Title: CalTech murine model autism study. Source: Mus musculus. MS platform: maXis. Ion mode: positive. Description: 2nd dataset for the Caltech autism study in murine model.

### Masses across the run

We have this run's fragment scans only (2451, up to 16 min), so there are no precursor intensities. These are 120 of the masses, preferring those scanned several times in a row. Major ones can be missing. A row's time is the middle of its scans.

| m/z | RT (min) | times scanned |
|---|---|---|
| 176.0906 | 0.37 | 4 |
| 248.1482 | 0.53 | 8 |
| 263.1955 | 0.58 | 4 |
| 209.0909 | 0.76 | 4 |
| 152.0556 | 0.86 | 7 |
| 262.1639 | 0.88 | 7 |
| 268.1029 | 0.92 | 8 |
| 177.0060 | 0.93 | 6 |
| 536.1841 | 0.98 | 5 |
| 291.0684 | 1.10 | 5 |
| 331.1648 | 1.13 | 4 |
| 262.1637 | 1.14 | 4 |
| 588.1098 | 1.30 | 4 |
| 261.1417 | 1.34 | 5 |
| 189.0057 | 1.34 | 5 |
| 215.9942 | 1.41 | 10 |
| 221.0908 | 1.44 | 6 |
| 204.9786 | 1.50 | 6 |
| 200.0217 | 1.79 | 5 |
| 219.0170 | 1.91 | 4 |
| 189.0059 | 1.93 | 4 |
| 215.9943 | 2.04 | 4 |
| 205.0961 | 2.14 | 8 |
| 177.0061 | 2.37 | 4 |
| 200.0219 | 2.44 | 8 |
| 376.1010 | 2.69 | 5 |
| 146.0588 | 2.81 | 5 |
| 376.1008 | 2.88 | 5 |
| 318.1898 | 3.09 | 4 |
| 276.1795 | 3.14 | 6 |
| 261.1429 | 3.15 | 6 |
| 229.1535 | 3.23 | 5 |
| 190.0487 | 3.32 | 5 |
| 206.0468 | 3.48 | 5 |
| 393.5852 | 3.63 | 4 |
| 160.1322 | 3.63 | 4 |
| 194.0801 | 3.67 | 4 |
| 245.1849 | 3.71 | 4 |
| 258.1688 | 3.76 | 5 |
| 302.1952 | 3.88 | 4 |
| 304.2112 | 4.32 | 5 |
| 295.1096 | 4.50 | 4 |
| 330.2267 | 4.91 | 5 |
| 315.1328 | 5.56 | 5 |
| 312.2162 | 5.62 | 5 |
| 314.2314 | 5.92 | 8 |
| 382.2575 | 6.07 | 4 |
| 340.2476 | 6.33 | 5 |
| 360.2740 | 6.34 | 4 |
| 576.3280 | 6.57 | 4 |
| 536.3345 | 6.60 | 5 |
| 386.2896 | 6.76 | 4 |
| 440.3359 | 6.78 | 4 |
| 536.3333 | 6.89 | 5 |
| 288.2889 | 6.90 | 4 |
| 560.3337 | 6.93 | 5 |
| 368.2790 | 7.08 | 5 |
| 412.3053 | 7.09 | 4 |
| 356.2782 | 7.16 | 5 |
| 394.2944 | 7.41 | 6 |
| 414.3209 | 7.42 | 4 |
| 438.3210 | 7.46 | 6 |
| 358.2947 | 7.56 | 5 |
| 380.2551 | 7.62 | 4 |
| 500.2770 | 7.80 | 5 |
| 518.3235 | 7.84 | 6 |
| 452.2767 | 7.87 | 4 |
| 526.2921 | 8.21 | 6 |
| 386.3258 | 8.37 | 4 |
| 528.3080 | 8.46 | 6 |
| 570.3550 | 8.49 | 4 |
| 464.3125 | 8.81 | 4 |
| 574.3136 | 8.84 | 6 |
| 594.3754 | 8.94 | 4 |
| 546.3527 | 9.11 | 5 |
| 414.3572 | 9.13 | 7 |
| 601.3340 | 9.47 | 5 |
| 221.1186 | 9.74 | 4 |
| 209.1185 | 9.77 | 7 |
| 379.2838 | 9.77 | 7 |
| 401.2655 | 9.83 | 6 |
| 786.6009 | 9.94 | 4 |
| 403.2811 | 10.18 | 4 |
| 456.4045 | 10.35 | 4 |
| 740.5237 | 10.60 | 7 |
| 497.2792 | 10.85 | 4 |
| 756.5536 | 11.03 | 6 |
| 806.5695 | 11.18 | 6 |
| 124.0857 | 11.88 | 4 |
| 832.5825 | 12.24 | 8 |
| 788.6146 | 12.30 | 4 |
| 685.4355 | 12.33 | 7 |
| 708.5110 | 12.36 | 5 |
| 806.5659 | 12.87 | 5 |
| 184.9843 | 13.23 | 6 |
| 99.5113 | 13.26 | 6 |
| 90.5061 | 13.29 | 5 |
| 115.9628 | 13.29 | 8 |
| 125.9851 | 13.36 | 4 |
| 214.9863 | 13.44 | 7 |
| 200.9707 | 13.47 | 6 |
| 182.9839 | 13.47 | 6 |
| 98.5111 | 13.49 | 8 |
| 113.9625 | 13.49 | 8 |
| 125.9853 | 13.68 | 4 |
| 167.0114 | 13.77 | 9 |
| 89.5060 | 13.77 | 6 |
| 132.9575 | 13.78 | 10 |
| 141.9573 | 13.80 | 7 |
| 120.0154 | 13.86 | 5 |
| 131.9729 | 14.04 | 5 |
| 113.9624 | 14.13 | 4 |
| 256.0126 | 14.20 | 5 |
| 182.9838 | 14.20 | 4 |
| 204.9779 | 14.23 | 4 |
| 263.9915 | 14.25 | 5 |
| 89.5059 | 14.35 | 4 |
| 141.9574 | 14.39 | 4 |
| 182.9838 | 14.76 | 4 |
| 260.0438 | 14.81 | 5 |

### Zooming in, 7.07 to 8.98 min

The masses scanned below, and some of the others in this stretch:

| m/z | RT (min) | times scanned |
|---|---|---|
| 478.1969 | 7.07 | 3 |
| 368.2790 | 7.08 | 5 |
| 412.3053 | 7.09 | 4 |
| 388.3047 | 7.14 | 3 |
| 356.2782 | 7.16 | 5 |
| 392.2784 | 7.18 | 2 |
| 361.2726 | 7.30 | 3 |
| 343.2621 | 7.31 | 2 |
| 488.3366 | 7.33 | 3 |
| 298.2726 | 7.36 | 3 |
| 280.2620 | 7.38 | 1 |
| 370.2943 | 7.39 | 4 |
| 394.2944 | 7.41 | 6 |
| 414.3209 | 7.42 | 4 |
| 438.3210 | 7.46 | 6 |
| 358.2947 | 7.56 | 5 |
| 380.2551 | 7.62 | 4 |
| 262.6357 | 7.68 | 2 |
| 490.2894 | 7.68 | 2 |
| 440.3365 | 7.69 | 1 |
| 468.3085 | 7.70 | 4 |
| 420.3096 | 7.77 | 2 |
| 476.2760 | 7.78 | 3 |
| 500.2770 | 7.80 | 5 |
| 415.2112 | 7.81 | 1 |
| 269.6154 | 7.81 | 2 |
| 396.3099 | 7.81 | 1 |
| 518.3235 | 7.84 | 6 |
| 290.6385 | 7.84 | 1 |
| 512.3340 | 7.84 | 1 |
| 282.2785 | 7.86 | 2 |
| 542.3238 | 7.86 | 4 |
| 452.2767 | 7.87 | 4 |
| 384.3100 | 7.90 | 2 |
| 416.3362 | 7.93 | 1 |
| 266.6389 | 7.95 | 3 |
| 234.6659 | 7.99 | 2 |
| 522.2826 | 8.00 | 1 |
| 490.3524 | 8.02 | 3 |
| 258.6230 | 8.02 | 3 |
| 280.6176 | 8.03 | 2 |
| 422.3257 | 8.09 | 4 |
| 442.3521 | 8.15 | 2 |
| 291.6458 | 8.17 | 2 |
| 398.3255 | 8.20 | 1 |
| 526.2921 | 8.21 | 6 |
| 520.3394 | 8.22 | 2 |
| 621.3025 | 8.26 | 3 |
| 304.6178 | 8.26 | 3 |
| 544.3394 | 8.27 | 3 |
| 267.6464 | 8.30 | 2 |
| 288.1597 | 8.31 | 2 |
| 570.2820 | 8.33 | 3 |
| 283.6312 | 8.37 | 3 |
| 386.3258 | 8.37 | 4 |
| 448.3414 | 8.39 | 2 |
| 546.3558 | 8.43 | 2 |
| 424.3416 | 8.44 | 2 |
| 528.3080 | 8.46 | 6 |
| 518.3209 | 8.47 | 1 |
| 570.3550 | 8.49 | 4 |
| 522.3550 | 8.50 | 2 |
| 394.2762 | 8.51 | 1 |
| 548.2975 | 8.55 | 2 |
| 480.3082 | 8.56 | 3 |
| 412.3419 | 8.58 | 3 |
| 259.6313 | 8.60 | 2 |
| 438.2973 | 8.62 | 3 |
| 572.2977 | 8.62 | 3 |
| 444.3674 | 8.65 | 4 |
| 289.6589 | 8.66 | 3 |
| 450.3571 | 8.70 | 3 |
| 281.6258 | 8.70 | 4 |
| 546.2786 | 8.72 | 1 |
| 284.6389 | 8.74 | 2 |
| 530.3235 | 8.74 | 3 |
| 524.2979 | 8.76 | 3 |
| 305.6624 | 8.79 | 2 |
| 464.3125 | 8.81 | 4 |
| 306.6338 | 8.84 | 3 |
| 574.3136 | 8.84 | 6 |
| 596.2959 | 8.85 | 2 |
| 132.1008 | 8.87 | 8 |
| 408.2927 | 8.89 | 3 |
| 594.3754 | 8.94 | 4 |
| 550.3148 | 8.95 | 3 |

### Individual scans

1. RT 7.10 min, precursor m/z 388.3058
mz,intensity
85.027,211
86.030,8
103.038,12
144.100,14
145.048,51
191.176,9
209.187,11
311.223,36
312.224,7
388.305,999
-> Fragment formulas: 145.048 C6H9O4+, 85.027 C4H5O2+. Fragments are those of a acylcarnitine. Mass fits CAR 14:0;O, C21H41NO5, as [M+H]+.

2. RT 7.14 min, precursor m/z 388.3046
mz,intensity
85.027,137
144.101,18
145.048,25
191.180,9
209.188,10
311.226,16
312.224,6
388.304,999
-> Fragment formulas: 209.188 C14H25O+, 145.048 C6H9O4+, 144.101 C7H14NO2+, 85.027 C4H5O2+. Lipid: CAR 14:0;O (C21H41NO5, [M+H]+).

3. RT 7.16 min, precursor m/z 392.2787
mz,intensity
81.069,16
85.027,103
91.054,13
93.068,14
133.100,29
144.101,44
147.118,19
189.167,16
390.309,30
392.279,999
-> Assigned product ions: 144.101 C7H14NO2+, 85.027 C4H5O2+. The ion is C23H38NO4+. (p = 0.96)

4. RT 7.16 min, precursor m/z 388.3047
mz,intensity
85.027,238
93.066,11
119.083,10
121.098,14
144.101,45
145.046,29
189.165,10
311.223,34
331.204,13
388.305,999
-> Assigned ions: 144.101 C7H14NO2+, 119.083 C9H11+, 85.027 C4H5O2+. acylcarnitine; CAR 14:0;O; C21H41NO5; [M+H]+.

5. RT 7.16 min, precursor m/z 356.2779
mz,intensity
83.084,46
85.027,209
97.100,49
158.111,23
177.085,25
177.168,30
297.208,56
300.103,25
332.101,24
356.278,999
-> Fragments: 97.100 C7H13+, 85.027 C4H5O2+, 83.084 C6H11+. The ion is C20H38NO4+. (p = 0.97)

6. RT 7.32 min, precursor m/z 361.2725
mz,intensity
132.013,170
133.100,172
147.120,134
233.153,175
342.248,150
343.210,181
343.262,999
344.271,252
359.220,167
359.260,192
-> Assigned ions: 343.262 C23H35O2+, 233.153 C15H21O2+. The ion is C23H37O3+. (p = 0.97).
Candidates for C23H36O3 [M+H]+, with the chance of each: CC12CCC3(OCCO3)C(C)(C)C1=CCC1C2CCC2(C)C(O)CCC12, p=0.05; CC(CO)C1CCC2C3CCC4C=C(C(=O)O)CCC4(C)C3CCC12C, p=0.04; CC(CC(=O)O)C1CCC2C3CC=C4CC(O)CCC4(C)C3CCC12C, p=0.03; other, p=0.88

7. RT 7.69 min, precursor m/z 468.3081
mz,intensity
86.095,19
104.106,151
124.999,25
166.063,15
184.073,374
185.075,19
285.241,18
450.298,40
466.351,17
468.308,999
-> Assigned product ions: 450.298 C22H45NO6P+, 184.073 C5H15NO4P+, 124.999 C2H6O4P+, 104.106 C5H14NO+. Fragments are those of a lysophosphatidylcholine. Mass fits LPC 14:0, C22H46NO7P, as [M+H]+.

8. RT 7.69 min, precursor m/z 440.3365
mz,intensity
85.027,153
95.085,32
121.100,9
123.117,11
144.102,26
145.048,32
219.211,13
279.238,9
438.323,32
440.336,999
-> Fragments: 145.048 C6H9O4+, 85.027 C4H5O2+. Level 3: CAR 18:2;O | C25H45NO5 | [M+H]+. Only the carbons, unsaturation and extra oxygens of the chain are known.

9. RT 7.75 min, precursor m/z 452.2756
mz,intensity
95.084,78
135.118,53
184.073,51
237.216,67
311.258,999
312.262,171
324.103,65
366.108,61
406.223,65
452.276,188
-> The ion is C21H43NO7P+. (p = 0.98)

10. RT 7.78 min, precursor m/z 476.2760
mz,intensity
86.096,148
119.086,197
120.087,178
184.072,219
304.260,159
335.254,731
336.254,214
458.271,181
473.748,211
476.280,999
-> Assigned ions: 335.254 C21H35O3+, 184.072 C5H15NO4P+. Formula only (level 4): ion C23H43NO7P+; adduct uncertain.

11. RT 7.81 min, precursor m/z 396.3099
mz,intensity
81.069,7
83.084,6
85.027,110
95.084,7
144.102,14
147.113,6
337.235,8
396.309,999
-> Fragments: 144.102 C7H14NO2+, 85.027 C4H5O2+. Fragments are those of a acylcarnitine. Mass fits CAR 16:2, C23H41NO4, as [M+H]+. The chain is known only by its carbons and double bonds.

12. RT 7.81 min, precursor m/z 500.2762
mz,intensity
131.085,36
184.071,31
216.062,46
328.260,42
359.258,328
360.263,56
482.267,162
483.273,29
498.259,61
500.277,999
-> Fragments: 482.267 C25H41NO6P+, 359.258 C23H35O3+. The ion is C25H43NO7P+. (p = 0.99) Likely class: Glycerophospholipids.

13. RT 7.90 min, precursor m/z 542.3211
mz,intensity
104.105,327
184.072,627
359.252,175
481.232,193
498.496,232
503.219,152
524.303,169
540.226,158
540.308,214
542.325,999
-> Fragment formulas: 184.072 C5H15NO4P+, 104.105 C5H14NO+. Lipid: LPC 20:5 (C28H48NO7P, [M+H]+). The chain is known only by its carbons and double bonds.

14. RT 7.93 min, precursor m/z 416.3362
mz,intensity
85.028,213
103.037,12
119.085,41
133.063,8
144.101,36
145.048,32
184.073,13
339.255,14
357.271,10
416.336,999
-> Fragment formulas: 145.048 C6H9O4+, 144.101 C7H14NO2+, 119.085 C9H11+, 85.028 C4H5O2+. CAR 16:0;O, C23H45NO5, [M+H]+; acylcarnitine by its class-specific fragments.

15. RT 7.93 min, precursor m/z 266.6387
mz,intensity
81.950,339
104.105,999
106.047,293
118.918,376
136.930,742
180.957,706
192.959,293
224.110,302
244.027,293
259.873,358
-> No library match. No confident formula.

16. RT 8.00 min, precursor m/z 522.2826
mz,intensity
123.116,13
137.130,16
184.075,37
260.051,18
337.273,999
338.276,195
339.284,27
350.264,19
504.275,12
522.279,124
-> The ion is C24H45NO9P+. (p = 0.99) Likely class: Glycerophospholipids.

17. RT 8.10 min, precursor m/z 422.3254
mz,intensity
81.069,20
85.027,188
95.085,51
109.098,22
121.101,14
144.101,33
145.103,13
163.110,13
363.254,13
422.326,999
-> Assigned ions: 163.110 C11H15O+, 144.101 C7H14NO2+, 121.101 C9H13+, 95.085 C7H11+, 85.027 C4H5O2+, 81.069 C6H9+. Fragments are those of a acylcarnitine. Mass fits CAR 18:3, C25H43NO4, as [M+H]+.

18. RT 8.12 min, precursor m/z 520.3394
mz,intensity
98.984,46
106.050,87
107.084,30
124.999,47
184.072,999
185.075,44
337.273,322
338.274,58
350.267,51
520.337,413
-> Assigned product ions: 337.273 C21H37O3+, 184.072 C5H15NO4P+. [M+H]+ of LPC 18:2, C26H50NO7P (rule-based lipid annotation).

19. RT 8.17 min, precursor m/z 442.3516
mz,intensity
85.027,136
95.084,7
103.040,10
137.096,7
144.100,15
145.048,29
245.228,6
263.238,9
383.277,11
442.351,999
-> Assigned product ions: 383.277 C22H39O5+, 145.048 C6H9O4+, 144.100 C7H14NO2+, 137.096 C9H13O+, 95.084 C7H11+, 85.027 C4H5O2+. acylcarnitine; CAR 18:1;O; C25H47NO5; [M+H]+.

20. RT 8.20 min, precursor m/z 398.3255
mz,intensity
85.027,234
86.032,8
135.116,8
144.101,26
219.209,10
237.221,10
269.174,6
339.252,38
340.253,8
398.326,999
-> Peaks explained: 339.252 C20H35O4+, 237.221 C16H29O+, 144.101 C7H14NO2+, 85.027 C4H5O2+. acylcarnitine; CAR 16:1; C23H43NO4; [M+H]+.

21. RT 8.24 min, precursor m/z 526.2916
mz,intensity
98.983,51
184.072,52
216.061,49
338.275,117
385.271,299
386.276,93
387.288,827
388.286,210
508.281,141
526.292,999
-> Assigned product ions: 508.281 C27H43NO6P+, 387.288 C25H39O3+, 184.072 C5H15NO4P+. The ion is C27H45NO7P+. (p = 0.92) Likely class: Glycerophospholipids.

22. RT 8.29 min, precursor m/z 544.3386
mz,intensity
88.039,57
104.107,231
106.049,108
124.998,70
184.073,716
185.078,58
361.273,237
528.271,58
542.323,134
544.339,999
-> LPC 20:4, C28H50NO7P, [M+H]+; lysophosphatidylcholine by its class-specific fragments.

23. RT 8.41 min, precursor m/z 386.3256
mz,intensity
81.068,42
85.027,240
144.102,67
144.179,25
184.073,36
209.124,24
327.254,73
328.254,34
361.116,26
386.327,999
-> Assigned ions: 144.102 C7H14NO2+, 85.027 C4H5O2+, 81.068 C6H9+. acylcarnitine; CAR 15:0; C22H43NO4; [M+H]+. The spectrum gives chain length, not branching or attachment site.

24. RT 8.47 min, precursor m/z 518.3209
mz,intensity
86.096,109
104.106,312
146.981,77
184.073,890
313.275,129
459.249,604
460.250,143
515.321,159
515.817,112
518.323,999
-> Fragment formulas: 459.249 C21H41NaO7P+, 146.981 C2H5NaO4P+, 104.106 C5H14NO+, 86.096 C5H12N+. The ion is C24H50NNaO7P+. (p = 1.00) Likely class: Glycerophospholipids.

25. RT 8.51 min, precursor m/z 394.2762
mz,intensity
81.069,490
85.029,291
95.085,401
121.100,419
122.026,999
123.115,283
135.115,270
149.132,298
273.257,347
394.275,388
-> Assigned product ions: 122.026 C3H8NO2S+, 121.100 C9H13+, 81.069 C6H9+. C23H40NO2S+; most likely C23H39NO2S as [M+H]+. No structure assigned. (p = 0.95).
Candidates for C23H39NO2S [M+H]+, with the chance of each: S-geranylgeranyl-cysteine, CC(C)=CCCC(C)=CCCC(C)=CCCC(C)=CCSCC(N)C(=O)O, p=0.33; CC(C)=CCCC(C)=CCCC(C)=CCCC(C)=CCNC(CS)C(=O)O, p=0.05; CC(C)=CCCC(C)=CCC(C=C(C)CCC=C(C)C)SCC(N)C(=O)O, p=0.05; CC(C)=CCCC(C)=CCCC(C)=CCCC(C)=CCOC(=O)C(N)CS, p=0.03; other, p=0.54

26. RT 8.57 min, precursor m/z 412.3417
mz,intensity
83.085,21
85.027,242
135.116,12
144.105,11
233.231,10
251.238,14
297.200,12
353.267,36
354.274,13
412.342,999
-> Fragments: 353.267 C21H37O4+, 135.116 C10H15+, 85.027 C4H5O2+, 83.085 C6H11+. The ion is C24H46NO4+. (p = 1.00) Likely class: Fatty Acyls.

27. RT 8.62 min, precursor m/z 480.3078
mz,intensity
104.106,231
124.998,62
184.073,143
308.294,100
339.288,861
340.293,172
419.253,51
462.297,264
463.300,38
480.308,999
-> Fragments: 462.297 C23H45NO6P+, 339.288 C21H39O3+. The ion is C23H47NO7P+. (p = 1.00) Likely class: Glycerophospholipids.

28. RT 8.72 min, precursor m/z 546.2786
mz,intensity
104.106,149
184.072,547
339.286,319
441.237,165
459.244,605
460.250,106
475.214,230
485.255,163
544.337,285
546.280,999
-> The ion is C24H46NNaO9P+. (p = 0.90)

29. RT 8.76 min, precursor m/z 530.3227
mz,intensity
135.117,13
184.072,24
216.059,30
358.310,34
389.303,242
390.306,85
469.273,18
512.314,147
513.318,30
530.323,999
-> Fragment formulas: 512.314 C27H47NO6P+, 389.303 C25H41O3+, 358.310 C24H40NO+, 184.072 C5H15NO4P+. The ion is C27H49NO7P+. (p = 1.00) Likely class: Glycerophospholipids.

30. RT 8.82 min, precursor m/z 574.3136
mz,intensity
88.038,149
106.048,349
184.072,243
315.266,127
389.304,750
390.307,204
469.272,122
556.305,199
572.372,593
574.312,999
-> Assigned product ions: 389.304 C25H41O3+, 184.072 C5H15NO4P+, 106.048 C3H8NO3+, 88.038 C3H6NO2+. [M+H]+ of LPS 22:4, C28H48NO9P. (p = 0.94)

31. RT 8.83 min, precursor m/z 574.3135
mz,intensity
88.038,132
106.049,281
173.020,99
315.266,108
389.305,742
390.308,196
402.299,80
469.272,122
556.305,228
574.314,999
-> [M+H]+ of LPS 22:4, C28H48NO9P. (p = 0.95)

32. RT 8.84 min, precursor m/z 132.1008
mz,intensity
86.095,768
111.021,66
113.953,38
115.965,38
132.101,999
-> C6H14NO2+; most likely C6H13NO2 as [M+H]+. No structure assigned. (p = 0.99). Likely class: Carboxylic acids and derivatives.
Candidates for C6H13NO2 [M+H]+, with the chance of each: Leucine, CC(C)CC(N)C(=O)O, p=0.31; Isoleucine, CCC(C)C(N)C(=O)O, p=0.06; other, p=0.63

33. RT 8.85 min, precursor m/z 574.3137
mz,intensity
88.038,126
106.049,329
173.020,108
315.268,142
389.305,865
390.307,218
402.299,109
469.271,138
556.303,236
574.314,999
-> Peaks explained: 389.305 C25H41O3+, 106.049 C3H8NO3+. [M+H]+ of LPS 22:4, C28H48NO9P. (p = 0.94)

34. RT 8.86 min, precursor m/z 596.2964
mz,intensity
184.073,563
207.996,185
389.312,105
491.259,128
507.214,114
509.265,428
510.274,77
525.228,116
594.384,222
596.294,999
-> Elutes with scan 30, and the two masses fit one molecule, C28H48NO9P, as [M+H]+ there and [M+Na]+ here. The ion is then C28H48NNaO9P+.

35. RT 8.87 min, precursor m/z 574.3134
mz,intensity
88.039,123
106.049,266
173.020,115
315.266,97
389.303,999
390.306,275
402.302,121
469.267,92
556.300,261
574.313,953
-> Fragments: 556.300 C28H47NO8P+, 389.303 C25H41O3+, 315.266 C22H35O+, 173.020 C3H10O6P+, 106.049 C3H8NO3+, 88.039 C3H6NO2+. [M+H]+ of LPS 22:4, C28H48NO9P. (p = 0.93)

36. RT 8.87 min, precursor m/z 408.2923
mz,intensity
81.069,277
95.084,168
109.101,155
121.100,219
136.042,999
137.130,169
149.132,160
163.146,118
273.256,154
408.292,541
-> C24H42NO2S+; most likely C24H41NO2S as [M+H]+. No structure assigned. (p = 0.95). Likely class: Prenol lipids.
Candidates for C24H41NO2S [M+H]+, with the chance of each: COC(=O)C(N)CSCC=C(C)CCC=C(C)CCC=C(C)CCC=C(C)C, p=0.33; COC(=O)C(CS)NCC=C(C)CCC=C(C)CCC=C(C)CCC=C(C)C, p=0.05; COC(=O)C(N)CSC(C=C(C)CCC=C(C)C)CC=C(C)CCC=C(C)C, p=0.03; other, p=0.59

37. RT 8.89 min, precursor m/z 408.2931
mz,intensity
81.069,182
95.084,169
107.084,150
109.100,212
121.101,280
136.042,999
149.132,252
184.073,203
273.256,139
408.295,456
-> Fragment formulas: 136.042 C4H10NO2S+, 121.101 C9H13+. C24H42NO2S+; most likely C24H41NO2S as [M+H]+. No structure assigned. (p = 0.93). Likely class: Prenol lipids.
Candidates for C24H41NO2S [M+H]+, with the chance of each: COC(=O)C(N)CSCC=C(C)CCC=C(C)CCC=C(C)CCC=C(C)C, p=0.33; COC(=O)C(CS)NCC=C(C)CCC=C(C)CCC=C(C)CCC=C(C)C, p=0.05; COC(=O)C(N)CSC(C=C(C)CCC=C(C)C)CC=C(C)CCC=C(C)C, p=0.03; other, p=0.59

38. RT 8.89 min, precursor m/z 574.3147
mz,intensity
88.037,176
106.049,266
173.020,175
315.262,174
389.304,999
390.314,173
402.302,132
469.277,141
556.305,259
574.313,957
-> [M+H]+ of LPS 22:4, C28H48NO9P. (p = 0.92)

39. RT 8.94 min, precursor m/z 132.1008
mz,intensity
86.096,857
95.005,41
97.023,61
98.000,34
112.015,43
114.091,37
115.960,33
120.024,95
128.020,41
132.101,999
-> Assigned ions: 114.091 C6H12NO+, 86.096 C5H12N+. C6H14NO2+; most likely C6H13NO2 as [M+H]+. No structure assigned. (p = 0.92). Likely class: Carboxylic acids and derivatives.
Candidates for C6H13NO2 [M+H]+, with the chance of each: Leucine, CC(C)CC(N)C(=O)O, p=0.11; Isoleucine, CCC(C)C(N)C(=O)O, p=0.06; other, p=0.83

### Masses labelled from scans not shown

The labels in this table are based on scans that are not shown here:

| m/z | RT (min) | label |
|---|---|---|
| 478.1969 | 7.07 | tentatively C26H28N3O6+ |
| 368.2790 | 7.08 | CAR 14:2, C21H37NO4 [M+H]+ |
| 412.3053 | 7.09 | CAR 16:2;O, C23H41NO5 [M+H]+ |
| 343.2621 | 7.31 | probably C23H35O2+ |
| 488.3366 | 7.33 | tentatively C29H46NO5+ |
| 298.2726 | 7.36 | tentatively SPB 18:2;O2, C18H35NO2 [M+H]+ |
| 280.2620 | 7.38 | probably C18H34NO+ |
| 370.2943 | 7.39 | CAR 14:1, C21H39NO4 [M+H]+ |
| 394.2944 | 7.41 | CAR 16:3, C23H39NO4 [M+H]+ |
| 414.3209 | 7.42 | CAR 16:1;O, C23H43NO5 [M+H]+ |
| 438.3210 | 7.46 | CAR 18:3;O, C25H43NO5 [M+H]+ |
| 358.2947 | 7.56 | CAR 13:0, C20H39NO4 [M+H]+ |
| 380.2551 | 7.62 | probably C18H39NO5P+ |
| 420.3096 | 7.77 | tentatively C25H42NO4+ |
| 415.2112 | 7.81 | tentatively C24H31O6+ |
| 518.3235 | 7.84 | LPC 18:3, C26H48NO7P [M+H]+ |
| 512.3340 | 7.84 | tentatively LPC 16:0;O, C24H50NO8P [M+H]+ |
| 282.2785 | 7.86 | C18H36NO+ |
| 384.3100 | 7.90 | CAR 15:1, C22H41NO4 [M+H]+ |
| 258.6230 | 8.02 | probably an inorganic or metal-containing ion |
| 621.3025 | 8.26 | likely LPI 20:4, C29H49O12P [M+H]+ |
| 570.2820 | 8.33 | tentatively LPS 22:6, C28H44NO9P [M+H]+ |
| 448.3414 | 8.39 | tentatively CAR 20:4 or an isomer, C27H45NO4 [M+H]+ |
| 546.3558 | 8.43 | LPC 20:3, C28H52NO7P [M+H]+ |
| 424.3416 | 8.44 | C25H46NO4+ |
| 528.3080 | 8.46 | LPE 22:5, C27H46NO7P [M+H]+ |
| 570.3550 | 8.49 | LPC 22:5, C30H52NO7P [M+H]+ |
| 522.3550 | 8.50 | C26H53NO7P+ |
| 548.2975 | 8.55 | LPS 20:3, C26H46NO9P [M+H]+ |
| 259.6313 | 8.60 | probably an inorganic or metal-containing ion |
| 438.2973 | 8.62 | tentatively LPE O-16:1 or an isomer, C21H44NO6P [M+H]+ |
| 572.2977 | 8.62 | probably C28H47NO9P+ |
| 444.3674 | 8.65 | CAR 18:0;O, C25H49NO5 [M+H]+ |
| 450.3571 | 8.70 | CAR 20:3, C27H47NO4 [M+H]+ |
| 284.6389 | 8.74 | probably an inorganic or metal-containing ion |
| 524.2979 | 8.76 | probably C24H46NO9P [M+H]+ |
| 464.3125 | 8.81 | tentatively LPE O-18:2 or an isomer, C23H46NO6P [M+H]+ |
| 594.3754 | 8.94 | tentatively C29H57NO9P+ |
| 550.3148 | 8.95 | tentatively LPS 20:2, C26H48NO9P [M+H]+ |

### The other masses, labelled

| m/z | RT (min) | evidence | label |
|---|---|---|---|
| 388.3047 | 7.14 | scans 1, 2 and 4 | CAR 14:0;O, C21H41NO5 [M+H]+ |
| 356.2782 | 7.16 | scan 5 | C20H38NO4+ |
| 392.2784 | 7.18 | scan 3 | C23H38NO4+ |
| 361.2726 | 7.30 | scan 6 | C23H37O3+ |
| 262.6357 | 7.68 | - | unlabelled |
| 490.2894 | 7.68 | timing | probably [M+Na]+ of the molecule that gives 468.3085 (LPC 14:0) |
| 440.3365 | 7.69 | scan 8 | CAR 18:2;O, C25H45NO5 [M+H]+ |
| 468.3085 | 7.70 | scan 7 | LPC 14:0, C22H46NO7P [M+H]+ |
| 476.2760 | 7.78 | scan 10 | C23H43NO7P+ |
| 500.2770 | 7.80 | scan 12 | C25H43NO7P+ |
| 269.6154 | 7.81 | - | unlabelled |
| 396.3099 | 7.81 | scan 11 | CAR 16:2, C23H41NO4 [M+H]+ |
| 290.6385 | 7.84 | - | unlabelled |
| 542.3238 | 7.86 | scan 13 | LPC 20:5, C28H48NO7P [M+H]+ |
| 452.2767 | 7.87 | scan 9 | C21H43NO7P+ |
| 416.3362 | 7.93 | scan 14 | CAR 16:0;O, C23H45NO5 [M+H]+ |
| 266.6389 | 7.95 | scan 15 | unlabelled |
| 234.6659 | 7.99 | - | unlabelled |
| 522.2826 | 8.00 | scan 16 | C24H45NO9P+ |
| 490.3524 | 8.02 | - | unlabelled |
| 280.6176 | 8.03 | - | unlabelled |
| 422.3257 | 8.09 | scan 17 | CAR 18:3, C25H43NO4 [M+H]+ |
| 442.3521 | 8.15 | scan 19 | CAR 18:1;O, C25H47NO5 [M+H]+ |
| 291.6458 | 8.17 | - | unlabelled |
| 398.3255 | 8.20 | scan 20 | CAR 16:1, C23H43NO4 [M+H]+ |
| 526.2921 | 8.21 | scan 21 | C27H45NO7P+ |
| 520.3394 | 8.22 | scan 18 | LPC 18:2, C26H50NO7P [M+H]+ |
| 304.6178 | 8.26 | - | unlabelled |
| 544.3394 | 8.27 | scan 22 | LPC 20:4, C28H50NO7P [M+H]+ |
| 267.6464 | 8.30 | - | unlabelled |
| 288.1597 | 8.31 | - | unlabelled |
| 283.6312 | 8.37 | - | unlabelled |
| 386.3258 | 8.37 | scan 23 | CAR 15:0, C22H43NO4 [M+H]+ |
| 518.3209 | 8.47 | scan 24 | C24H50NNaO7P+ |
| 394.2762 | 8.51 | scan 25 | probably C23H39NO2S [M+H]+ |
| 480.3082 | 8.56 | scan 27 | C23H47NO7P+ |
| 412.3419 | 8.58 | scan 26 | C24H46NO4+ |
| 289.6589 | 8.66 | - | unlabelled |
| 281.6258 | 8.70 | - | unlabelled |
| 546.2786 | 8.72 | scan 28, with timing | probably [M+Na]+ of the molecule that gives 524.2979 (C24H46NO9P) |
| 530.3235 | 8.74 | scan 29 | C27H49NO7P+ |
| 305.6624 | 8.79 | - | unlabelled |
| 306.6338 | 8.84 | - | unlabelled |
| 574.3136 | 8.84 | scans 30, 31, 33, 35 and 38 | LPS 22:4, C28H48NO9P [M+H]+ |
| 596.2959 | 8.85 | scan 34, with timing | probably [M+Na]+ of the molecule that gives 574.3136 (LPS 22:4) |
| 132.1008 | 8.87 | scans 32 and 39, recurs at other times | probably C6H13NO2 [M+H]+ (perhaps background, or a peak's tail) |
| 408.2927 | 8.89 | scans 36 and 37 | probably C24H41NO2S [M+H]+ |

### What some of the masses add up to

- At 7.70 min, 2 masses probably come from one molecule, LPC 14:0 (C22H46NO7P): 468.3085 [M+H]+ and 490.2894 [M+Na]+.
- At 8.76 min, 2 masses probably come from one molecule, C24H46NO9P: 524.2979 [M+H]+ and 546.2786 [M+Na]+.
- At 8.84 min, 2 masses probably come from one molecule, LPS 22:4 (C28H48NO9P): 574.3136 [M+H]+ and 596.2959 [M+Na]+.